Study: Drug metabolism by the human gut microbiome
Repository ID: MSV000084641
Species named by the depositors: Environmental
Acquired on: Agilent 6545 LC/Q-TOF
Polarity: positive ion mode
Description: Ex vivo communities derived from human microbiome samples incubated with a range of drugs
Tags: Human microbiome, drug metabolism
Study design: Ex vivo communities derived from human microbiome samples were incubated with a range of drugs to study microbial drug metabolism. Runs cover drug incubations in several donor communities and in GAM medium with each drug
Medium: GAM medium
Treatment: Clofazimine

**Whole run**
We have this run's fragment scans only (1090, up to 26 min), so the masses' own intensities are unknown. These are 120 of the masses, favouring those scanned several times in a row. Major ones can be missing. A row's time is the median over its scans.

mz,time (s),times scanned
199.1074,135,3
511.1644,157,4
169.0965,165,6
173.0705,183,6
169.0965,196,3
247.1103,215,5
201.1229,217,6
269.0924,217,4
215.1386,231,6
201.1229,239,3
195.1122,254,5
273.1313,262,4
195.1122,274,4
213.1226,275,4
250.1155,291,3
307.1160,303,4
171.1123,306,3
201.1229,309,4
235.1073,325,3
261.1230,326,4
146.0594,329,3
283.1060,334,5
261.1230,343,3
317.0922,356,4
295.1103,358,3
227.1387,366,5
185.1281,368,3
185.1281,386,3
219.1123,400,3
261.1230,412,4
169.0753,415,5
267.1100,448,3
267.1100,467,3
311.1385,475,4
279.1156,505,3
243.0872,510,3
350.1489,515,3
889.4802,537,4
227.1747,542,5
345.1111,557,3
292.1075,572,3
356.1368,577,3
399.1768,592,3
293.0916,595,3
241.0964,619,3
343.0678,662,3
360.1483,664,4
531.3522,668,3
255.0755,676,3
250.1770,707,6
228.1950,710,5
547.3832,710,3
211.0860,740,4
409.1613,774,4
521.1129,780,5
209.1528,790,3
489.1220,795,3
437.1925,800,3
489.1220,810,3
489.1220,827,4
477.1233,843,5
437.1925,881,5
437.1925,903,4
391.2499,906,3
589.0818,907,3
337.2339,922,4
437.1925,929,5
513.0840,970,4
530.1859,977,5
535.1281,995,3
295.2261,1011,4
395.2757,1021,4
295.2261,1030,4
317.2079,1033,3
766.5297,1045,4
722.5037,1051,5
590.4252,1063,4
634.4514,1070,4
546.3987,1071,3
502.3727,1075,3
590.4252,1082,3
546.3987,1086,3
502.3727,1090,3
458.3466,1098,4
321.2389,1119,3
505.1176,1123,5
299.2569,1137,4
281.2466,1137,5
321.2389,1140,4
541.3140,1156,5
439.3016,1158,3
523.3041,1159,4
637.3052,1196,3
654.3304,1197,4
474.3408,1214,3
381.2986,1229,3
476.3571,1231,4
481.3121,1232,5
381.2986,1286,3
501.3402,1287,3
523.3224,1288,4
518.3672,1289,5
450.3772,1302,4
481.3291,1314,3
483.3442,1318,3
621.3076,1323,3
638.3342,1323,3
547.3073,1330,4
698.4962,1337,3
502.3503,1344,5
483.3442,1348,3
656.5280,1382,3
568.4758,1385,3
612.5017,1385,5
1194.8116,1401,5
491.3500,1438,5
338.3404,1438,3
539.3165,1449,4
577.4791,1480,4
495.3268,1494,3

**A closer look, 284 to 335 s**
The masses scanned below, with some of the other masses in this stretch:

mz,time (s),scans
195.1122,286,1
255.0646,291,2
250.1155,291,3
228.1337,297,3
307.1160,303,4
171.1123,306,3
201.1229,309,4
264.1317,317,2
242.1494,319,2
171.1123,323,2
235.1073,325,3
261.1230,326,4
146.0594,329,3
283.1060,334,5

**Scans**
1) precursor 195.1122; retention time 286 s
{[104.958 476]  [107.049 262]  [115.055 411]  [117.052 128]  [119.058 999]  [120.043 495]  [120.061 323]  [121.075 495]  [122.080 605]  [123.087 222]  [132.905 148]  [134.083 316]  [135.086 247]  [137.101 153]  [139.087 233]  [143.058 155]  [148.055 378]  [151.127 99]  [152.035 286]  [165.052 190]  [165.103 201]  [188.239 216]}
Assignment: Likely formula C10H14N2O2 ([M+H]+, ion C10H15N2O2+). Some main peaks are unassigned, so the spectrum may be mixed.

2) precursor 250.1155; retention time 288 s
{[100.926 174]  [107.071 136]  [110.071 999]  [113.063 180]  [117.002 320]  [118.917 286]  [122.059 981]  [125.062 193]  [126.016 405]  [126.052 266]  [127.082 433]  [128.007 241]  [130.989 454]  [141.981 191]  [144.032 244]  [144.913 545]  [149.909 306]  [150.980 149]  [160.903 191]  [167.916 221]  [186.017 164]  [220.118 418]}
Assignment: Best ion formula, uncertain: C10H17N3NaO3+. Another ion of the same compound would help confirm this. Some main peaks are unassigned, so the spectrum may be mixed.

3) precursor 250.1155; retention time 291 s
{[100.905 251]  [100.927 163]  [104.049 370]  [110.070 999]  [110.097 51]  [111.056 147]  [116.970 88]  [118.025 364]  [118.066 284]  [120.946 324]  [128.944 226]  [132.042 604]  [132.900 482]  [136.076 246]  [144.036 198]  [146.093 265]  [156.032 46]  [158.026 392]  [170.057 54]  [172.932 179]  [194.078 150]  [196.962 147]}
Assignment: Best ion formula, uncertain: C10H17N3NaO3+. Estimated probability 0.72. Likely class: Carboxylic acids and derivatives. Another ion of the same compound would help confirm this.
Fragment ions:
- 104.049 C7H6N+
- 110.070 C5H8N3+
- 132.042 C6H7NNaO+
- 136.076 C8H10NO+
- 146.093 C8H13NNa+
- 194.078 C8H13NNaO3+

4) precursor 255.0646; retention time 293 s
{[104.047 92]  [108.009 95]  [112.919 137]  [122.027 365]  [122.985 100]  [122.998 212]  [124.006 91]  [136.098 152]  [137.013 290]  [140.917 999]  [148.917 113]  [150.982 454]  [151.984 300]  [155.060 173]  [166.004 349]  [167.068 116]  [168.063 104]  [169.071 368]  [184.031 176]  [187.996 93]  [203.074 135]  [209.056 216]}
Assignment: Low-mass fragments fit 169.071 C6H9N4O2+.

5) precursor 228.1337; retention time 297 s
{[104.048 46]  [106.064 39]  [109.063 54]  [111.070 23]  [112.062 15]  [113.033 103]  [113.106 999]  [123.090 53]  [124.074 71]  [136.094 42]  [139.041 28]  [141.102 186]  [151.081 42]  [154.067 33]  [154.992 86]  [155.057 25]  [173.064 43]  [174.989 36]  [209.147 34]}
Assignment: Best ion formula, uncertain: C10H18N3O3+. This spectrum alone may not be enough to confirm it. Estimated probability 0.84.
Fragment ions:
- 113.106 C6H13N2+
- 124.074 C7H10NO+
- 141.102 C7H13N2O+
Chance of each structure for C10H17N3O3 [M+H]+:
- Cordycedipeptide A, CCC(C)C1NC(=O)C(CC(N)=O)NC1=O 0.28
- CC(C)CC1NC(=O)C(CC(N)=O)NC1=O 0.13
- none of these 0.59

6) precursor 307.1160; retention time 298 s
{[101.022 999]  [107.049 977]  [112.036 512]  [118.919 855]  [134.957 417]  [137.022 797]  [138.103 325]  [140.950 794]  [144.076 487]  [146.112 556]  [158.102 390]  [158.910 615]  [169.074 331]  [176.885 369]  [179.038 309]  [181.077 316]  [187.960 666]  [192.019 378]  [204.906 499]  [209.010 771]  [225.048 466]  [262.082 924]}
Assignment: Best ion formula, uncertain: C15H16N4NaO2+. Another ion of the same compound would help confirm this.

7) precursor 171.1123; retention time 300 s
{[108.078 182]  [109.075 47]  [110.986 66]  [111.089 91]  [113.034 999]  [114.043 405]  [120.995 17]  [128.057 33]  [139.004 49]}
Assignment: Likely formula C8H14N2O2 ([M+H]+, ion C8H15N2O2+). Estimated probability 0.86.
Fragment ions:
- 109.075 C6H9N2+
- 113.034 C4H5N2O2+

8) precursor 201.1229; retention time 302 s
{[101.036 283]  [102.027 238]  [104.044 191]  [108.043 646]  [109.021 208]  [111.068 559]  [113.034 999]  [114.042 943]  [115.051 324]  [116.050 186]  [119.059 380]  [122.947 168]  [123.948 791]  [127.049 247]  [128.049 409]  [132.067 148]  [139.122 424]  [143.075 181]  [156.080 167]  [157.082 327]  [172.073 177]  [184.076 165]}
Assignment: Best ion formula, uncertain: C9H17N2O3+.

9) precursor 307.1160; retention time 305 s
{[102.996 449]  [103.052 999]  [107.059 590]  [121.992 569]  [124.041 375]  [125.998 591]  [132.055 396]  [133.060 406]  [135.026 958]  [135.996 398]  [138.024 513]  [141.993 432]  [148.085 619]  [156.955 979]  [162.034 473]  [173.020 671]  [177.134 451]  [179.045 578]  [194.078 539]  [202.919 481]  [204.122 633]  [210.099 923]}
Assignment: Best ion formula, uncertain: C15H16N4NaO2+. Another ion of the same compound would help confirm this. Some main peaks are unassigned, so the spectrum may be mixed.

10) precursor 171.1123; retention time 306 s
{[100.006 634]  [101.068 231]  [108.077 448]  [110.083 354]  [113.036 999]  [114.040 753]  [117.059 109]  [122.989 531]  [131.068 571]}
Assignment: Likely formula C8H14N2O2 ([M+H]+, ion C8H15N2O2+). Some main peaks are unassigned, so the spectrum may be mixed.

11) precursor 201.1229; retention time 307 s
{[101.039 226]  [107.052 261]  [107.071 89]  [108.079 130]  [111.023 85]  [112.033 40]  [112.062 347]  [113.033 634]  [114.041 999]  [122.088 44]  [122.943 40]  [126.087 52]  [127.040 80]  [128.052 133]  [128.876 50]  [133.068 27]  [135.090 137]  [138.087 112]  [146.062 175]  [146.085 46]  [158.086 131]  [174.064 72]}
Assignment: Best ion formula, uncertain: C9H17N2O3+. A better scan would help confirm this.

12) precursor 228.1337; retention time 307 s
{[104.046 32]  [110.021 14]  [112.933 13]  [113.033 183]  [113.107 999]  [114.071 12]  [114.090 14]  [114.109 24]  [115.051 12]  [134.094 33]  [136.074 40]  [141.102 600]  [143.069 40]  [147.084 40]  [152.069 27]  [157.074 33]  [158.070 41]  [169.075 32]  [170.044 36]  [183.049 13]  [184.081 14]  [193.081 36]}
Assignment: Likely formula C10H17N3O3 ([M+H]+, ion C10H18N3O3+). Estimated probability 0.73.
Fragment ions:
- 113.107 C6H13N2+
- 141.102 C7H13N2O+
- 158.070 C9H8N3+
Chance of each structure for C10H17N3O3 [M+H]+:
- CC(C)CC1NC(=O)C(CC(N)=O)NC1=O 0.10
- Cordycedipeptide A, CCC(C)C1NC(=O)C(CC(N)=O)NC1=O 0.08
- none of these 0.82

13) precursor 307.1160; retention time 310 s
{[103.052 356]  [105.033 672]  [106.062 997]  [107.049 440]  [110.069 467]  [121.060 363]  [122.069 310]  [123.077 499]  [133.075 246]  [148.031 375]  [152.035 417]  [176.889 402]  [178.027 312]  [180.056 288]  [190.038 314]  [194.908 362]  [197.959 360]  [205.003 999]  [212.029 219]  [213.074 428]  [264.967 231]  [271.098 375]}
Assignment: Best ion formula, uncertain: C15H16N4NaO2+. Another ion of the same compound would help confirm this. Estimated probability 0.52.
Fragment ions:
- 105.033 C7H5O+
- 106.062 C5H9NNa+
- 107.049 C7H7O+
- 110.069 C3H9N3Na+
- 122.069 C4H9N3Na+
- 133.075 C8H9N2+
- 152.035 C8H5N2Na+•
- 180.056 C11H6N3+
- 212.029 C8H5N4NaO2+•
- 213.074 C9H10N4NaO+

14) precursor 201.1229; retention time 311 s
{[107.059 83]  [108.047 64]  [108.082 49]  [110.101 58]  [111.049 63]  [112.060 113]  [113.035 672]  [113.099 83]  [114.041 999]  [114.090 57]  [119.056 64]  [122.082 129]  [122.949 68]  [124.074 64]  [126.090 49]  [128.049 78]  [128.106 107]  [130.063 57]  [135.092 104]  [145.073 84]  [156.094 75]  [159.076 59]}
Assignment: Best ion formula, uncertain: C9H17N2O3+. Estimated probability 0.67.
Fragment ions:
- 113.035 C4H5N2O2+
- 114.090 C6H12NO+
- 124.074 C7H10NO+
- 126.090 C7H12NO+
- 128.106 C7H14NO+
- 135.092 C8H11N2+
- 159.076 C6H11N2O3+

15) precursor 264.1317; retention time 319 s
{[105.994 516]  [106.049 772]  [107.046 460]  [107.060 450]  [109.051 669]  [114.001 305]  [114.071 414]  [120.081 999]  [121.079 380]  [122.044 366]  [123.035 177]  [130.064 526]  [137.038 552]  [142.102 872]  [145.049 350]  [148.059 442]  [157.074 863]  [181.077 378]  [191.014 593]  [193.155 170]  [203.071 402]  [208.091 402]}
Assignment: Low-mass fragments fit 107.060 C6H7N2+, 106.049 C3H8NO3+.

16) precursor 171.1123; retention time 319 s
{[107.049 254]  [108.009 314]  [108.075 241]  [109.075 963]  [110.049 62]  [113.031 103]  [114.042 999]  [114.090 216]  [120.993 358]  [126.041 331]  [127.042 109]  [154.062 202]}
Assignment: The ion is C8H15N2O2+. Estimated probability 0.93.
Fragment ions:
- 107.049 C7H7O+
- 109.075 C6H9N2+
- 114.090 C6H12NO+
Chance of each structure for C8H11NO2 [M+NH4]+:
- Norfenefrine, NCC(O)c1cccc(O)c1 0.24
- none of these 0.76

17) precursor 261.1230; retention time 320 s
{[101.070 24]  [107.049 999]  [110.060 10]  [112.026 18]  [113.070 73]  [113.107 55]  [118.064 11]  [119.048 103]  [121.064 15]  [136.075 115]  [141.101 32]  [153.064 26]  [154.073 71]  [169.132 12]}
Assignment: Formula C14H16N2O3, ion [M+H]+. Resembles cyclo(tyrosyl-prolyl) (O=C1NC(Cc2ccc(O)cc2)C(=O)N2CCCC12) but not peak for peak; possibly an isomer.
Fragment ions:
- 107.049 C7H7O+
- 110.060 C6H8NO+
- 113.070 C5H9N2O+
- 118.064 C8H8N+
- 119.048 C8H7O+
- 121.064 C8H9O+
- 136.075 C8H10NO+
- 153.064 C7H9N2O2+

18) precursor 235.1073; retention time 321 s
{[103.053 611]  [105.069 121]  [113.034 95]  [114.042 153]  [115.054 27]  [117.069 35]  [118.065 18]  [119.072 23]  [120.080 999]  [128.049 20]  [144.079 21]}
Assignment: Likely formula C12H14N2O3 ([M+H]+, ion C12H15N2O3+). Estimated probability 0.99. Likely class: Carboxylic acids and derivatives.
Fragment ions:
- 103.053 C8H7+
- 105.069 C8H9+
- 113.034 C4H5N2O2+
- 120.080 C8H10N+
Chance of each structure for C12H14N2O3 [M+H]+:
- CYCLO(-PHE-SER), O=C1NC(Cc2ccccc2)C(=O)NC1CO 0.43
- 6-benzyl-3-hydroxy-3-methylpiperazine-2,5-dione, CC1(O)NC(=O)C(Cc2ccccc2)NC1=O 0.06
- NC(CO)C1=NC(Cc2ccccc2)C(=O)O1 (in silico) 0.03
- none of these 0.48

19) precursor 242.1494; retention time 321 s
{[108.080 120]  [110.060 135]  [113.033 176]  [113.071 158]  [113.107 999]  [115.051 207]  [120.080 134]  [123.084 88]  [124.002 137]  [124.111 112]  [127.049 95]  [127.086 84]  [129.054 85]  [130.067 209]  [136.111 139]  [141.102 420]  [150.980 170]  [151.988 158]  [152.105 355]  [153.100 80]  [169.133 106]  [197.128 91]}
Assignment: Precursor loses C5H7NO3 to 113.107. Low-mass fragments fit 169.133 C9H17N2O+, 141.102 C7H13N2O+, 136.111 C9H14N+, 129.054 C6H9O3+, 127.086 C6H11N2O+, 124.111 C8H14N+, 120.080 C8H10N+, 113.107 C6H13N2+, 113.071 C5H9N2O+, 110.060 C6H8NO+, 108.080 C7H10N+.

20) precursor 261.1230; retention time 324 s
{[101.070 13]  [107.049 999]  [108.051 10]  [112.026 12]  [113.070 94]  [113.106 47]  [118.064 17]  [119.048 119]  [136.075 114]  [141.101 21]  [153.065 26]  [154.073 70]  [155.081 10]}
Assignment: Level 3: C14H16N2O3 | [M+H]+ | cyclo(tyrosyl-prolyl) or isomer | O=C1C(Cc2ccc(O)cc2)NC(=O)C2CCCN12.
Fragment ions:
- 107.049 C7H7O+
- 113.070 C5H9N2O+
- 118.064 C8H8N+
- 119.048 C8H7O+
- 136.075 C8H10NO+
- 153.065 C7H9N2O2+
- 155.081 C7H11N2O2+

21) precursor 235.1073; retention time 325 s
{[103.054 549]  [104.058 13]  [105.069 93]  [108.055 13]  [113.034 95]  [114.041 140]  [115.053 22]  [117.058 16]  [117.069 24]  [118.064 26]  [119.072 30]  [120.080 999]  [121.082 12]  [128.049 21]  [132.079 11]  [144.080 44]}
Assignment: Likely formula C12H14N2O3 ([M+H]+, ion C12H15N2O3+). Estimated probability 0.99. Likely class: Carboxylic acids and derivatives.
Fragment ions:
- 103.054 C8H7+
- 105.069 C8H9+
- 113.034 C4H5N2O2+
- 120.080 C8H10N+
- 144.080 C10H10N+
Chance of each structure for C12H14N2O3 [M+H]+:
- CYCLO(-PHE-SER), O=C1NC(Cc2ccccc2)C(=O)NC1CO 0.43
- 6-benzyl-3-hydroxy-3-methylpiperazine-2,5-dione, CC1(O)NC(=O)C(Cc2ccccc2)NC1=O 0.06
- NC(CO)C1=NC(Cc2ccccc2)C(=O)O1 (in silico) 0.03
- none of these 0.48

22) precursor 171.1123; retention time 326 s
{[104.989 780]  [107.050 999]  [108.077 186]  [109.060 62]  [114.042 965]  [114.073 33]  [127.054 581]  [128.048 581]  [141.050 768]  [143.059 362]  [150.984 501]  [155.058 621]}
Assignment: Likely formula C8H14N2O2 ([M+H]+, ion C8H15N2O2+). Some main peaks are unassigned, so the spectrum may be mixed.

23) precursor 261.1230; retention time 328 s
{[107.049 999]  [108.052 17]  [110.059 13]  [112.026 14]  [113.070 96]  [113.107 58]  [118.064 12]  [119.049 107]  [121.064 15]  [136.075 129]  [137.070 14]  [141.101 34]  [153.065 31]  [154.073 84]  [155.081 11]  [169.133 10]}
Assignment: Level 3: C14H16N2O3 | [M+H]+ | cyclo(tyrosyl-prolyl) or isomer | O=C1NC(Cc2ccc(O)cc2)C(=O)N2CCCC12. (Organic acids and derivatives > Carboxylic acids and derivatives).
Fragment ions:
- 107.049 C7H7O+
- 110.059 C6H8NO+
- 113.070 C5H9N2O+
- 118.064 C8H8N+
- 119.049 C8H7O+
- 121.064 C8H9O+
- 136.075 C8H10NO+
- 153.065 C7H9N2O2+
- 155.081 C7H11N2O2+

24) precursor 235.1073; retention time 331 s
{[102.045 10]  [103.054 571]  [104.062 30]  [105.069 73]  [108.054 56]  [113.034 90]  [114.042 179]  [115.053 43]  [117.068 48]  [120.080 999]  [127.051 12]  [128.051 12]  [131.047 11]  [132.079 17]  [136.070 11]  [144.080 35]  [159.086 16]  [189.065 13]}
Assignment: Likely formula C12H14N2O3 ([M+H]+, ion C12H15N2O3+). Estimated probability 0.98.
Fragment ions:
- 103.054 C8H7+
- 105.069 C8H9+
- 113.034 C4H5N2O2+
- 115.053 C9H7+
- 120.080 C8H10N+
Chance of each structure for C12H14N2O3 [M+H]+:
- CYCLO(-PHE-SER), O=C1NC(Cc2ccccc2)C(=O)NC1CO 0.43
- 6-benzyl-3-hydroxy-3-methylpiperazine-2,5-dione, CC1(O)NC(=O)C(Cc2ccccc2)NC1=O 0.06
- NC(CO)C1=NC(Cc2ccccc2)C(=O)O1 (in silico) 0.03
- none of these 0.48

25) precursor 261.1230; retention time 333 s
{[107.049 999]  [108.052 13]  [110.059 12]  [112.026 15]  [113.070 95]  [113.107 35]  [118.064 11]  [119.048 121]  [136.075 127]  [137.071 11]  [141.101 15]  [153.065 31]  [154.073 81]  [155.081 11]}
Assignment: Level 3: C14H16N2O3 | [M+H]+ | cyclo(tyrosyl-prolyl) or isomer | c1(CC2NC(=O)C3CCCN3C2=O)ccc(O)cc1.
Fragment ions:
- 107.049 C7H7O+
- 110.059 C6H8NO+
- 113.070 C5H9N2O+
- 118.064 C8H8N+
- 119.048 C8H7O+
- 136.075 C8H10NO+
- 137.071 C7H9N2O+
- 153.065 C7H9N2O2+
- 155.081 C7H11N2O2+

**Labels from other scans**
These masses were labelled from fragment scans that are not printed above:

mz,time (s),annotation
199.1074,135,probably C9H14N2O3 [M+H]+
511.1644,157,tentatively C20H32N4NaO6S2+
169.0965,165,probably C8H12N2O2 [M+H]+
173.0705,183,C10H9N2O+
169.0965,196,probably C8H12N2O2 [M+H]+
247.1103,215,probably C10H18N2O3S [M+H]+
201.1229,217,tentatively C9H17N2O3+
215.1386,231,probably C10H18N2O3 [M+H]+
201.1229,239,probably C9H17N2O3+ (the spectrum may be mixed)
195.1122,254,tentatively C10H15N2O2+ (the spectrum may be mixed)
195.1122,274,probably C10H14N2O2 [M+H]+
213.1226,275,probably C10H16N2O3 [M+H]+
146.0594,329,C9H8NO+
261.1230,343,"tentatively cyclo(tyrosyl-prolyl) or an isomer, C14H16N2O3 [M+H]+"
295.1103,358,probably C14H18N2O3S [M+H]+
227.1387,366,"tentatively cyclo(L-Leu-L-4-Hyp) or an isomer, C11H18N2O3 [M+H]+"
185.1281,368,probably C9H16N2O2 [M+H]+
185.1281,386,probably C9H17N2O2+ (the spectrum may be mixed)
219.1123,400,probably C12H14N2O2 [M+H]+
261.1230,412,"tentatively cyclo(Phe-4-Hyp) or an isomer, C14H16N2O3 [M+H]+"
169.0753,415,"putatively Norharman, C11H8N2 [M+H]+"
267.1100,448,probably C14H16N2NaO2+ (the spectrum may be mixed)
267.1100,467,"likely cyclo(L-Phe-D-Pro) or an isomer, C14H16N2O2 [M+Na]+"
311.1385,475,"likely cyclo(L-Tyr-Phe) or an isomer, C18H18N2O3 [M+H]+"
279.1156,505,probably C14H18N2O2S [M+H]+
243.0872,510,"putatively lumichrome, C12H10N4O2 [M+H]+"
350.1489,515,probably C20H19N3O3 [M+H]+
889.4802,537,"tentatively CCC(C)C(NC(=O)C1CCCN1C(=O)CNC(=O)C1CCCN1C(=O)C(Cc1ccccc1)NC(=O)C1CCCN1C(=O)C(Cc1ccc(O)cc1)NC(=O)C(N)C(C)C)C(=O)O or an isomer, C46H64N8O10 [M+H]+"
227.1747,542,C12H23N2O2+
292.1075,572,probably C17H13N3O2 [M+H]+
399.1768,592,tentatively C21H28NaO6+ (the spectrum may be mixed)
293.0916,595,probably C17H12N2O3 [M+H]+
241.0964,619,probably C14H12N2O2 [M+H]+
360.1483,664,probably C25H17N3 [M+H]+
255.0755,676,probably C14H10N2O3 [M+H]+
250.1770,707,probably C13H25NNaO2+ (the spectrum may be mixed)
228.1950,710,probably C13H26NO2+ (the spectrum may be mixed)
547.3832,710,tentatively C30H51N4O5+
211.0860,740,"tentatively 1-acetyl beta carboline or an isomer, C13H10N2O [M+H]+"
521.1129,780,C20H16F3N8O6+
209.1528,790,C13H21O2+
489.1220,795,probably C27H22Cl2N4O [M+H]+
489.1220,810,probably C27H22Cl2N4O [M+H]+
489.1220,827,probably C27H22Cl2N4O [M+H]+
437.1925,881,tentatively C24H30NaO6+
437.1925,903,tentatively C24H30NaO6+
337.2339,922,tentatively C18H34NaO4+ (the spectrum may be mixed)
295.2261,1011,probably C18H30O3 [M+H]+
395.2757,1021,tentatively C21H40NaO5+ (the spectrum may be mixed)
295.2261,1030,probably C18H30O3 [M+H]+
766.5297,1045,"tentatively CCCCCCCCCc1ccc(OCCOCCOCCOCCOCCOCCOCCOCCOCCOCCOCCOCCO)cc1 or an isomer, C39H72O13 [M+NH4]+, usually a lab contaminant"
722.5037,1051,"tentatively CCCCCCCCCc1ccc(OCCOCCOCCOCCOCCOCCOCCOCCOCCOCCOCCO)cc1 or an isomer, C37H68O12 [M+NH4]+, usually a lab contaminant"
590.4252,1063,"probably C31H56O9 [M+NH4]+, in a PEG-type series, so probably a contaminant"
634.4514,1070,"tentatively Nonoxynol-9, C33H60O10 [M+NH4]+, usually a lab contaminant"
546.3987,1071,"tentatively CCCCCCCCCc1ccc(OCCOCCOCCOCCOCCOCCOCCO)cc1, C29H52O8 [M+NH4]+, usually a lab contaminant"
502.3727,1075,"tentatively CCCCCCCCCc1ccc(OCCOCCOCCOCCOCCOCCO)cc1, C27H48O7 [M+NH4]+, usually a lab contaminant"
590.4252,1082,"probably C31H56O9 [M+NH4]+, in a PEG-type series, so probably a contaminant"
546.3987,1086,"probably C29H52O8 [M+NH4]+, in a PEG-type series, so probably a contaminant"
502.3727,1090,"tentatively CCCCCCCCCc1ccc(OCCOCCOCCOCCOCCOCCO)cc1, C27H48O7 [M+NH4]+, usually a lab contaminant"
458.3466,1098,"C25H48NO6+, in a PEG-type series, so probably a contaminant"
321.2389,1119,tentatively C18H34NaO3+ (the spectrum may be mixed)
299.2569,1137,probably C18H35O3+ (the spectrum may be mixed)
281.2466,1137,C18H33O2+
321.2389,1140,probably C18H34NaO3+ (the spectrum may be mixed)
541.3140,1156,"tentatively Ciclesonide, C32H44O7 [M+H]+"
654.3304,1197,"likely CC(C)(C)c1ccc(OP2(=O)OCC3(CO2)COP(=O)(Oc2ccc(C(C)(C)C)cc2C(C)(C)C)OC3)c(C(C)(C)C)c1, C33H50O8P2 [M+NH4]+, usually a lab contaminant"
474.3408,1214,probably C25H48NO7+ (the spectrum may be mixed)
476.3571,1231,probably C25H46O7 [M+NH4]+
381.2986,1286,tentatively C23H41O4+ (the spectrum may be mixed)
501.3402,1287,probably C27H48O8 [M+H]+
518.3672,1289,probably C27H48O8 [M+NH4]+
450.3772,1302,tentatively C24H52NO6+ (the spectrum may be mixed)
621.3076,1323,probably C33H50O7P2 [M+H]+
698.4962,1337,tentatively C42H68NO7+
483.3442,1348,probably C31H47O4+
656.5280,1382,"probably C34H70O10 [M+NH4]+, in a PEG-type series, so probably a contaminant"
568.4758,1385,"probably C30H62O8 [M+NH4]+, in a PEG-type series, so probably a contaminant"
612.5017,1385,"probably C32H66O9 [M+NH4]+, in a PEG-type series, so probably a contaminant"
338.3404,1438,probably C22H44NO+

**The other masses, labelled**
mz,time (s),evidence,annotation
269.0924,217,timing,probably [M+Na]+ of the molecule that gives 247.1103 (C10H18N2O3S)
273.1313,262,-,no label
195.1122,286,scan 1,probably C10H14N2O2 [M+H]+ (the spectrum may be mixed)
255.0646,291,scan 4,no label
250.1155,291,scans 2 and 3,tentatively C10H17N3NaO3+ (the spectrum may be mixed)
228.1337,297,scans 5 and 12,probably C10H17N3O3 [M+H]+
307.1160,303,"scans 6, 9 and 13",tentatively C15H16N4NaO2+
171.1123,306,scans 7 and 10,probably C8H14N2O2 [M+H]+
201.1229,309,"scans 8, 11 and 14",tentatively C9H17N2O3+
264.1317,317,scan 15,no label
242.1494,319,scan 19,no label
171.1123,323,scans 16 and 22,probably C8H14N2O2 [M+H]+ (the spectrum may be mixed)
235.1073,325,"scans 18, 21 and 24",probably C12H14N2O3 [M+H]+
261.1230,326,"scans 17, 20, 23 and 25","tentatively cyclo(tyrosyl-prolyl) or an isomer, C14H16N2O3 [M+H]+"
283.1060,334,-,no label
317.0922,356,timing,probably [M+Na]+ of the molecule that gives 295.1103 (C14H18N2O3S)
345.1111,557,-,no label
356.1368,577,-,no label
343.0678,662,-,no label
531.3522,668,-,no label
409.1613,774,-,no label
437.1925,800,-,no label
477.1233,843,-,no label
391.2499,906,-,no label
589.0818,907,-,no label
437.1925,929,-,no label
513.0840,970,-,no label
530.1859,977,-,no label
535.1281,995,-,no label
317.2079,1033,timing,probably [M+Na]+ of the molecule that gives 295.2261 (C18H30O3)
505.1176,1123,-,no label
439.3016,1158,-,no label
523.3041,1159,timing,probably [M+H-H2O]+ of the molecule that gives 541.3140 (tentatively Ciclesonide)
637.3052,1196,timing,"probably [M+H]+ of the molecule that gives 654.3304 (C33H50O8P2), usually a lab contaminant"
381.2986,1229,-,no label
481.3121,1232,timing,probably [M+Na]+ of the molecule that gives 476.3571 (C25H46O7)
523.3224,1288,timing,probably [M+Na]+ of the molecule that gives 501.3402 (C27H48O8)
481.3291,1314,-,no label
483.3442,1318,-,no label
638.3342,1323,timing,probably [M+NH4]+ of the molecule that gives 621.3076 (C33H50O7P2)
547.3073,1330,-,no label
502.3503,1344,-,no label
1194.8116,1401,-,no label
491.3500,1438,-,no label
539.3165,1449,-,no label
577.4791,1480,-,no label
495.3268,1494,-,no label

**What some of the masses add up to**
- At 215 s, 2 masses probably come from one molecule, C10H18N2O3S: 247.1103 [M+H]+ and 269.0924 [M+Na]+.
- At 358 s, 2 masses probably come from one molecule, C14H18N2O3S: 295.1103 [M+H]+ and 317.0922 [M+Na]+.
- At 1030 s, 2 masses probably come from one molecule, C18H30O3: 295.2261 [M+H]+ and 317.2079 [M+Na]+.
- At 1156 s, 2 masses probably come from one molecule, tentatively Ciclesonide (C32H44O7): 541.3140 [M+H]+ and 523.3041 [M+H-H2O]+.
- At 1197 s, 2 masses probably come from one molecule, likely CC(C)(C)c1ccc(OP2(=O)OCC3(CO2)COP(=O)(Oc2ccc(C(C)(C)C)cc2C(C)(C)C)OC3)c(C(C)(C)C)c1 (C33H50O8P2), usually a lab contaminant: 654.3304 [M+NH4]+ and 637.3052 [M+H]+.
- At 1231 s, 2 masses probably come from one molecule, C25H46O7: 476.3571 [M+NH4]+ and 481.3121 [M+Na]+.
- At 1287 s, 2 masses probably come from one molecule, C27H48O8: 501.3402 [M+H]+ and 523.3224 [M+Na]+.
- At 1323 s, 2 masses probably come from one molecule, C33H50O7P2: 621.3076 [M+H]+ and 638.3342 [M+NH4]+.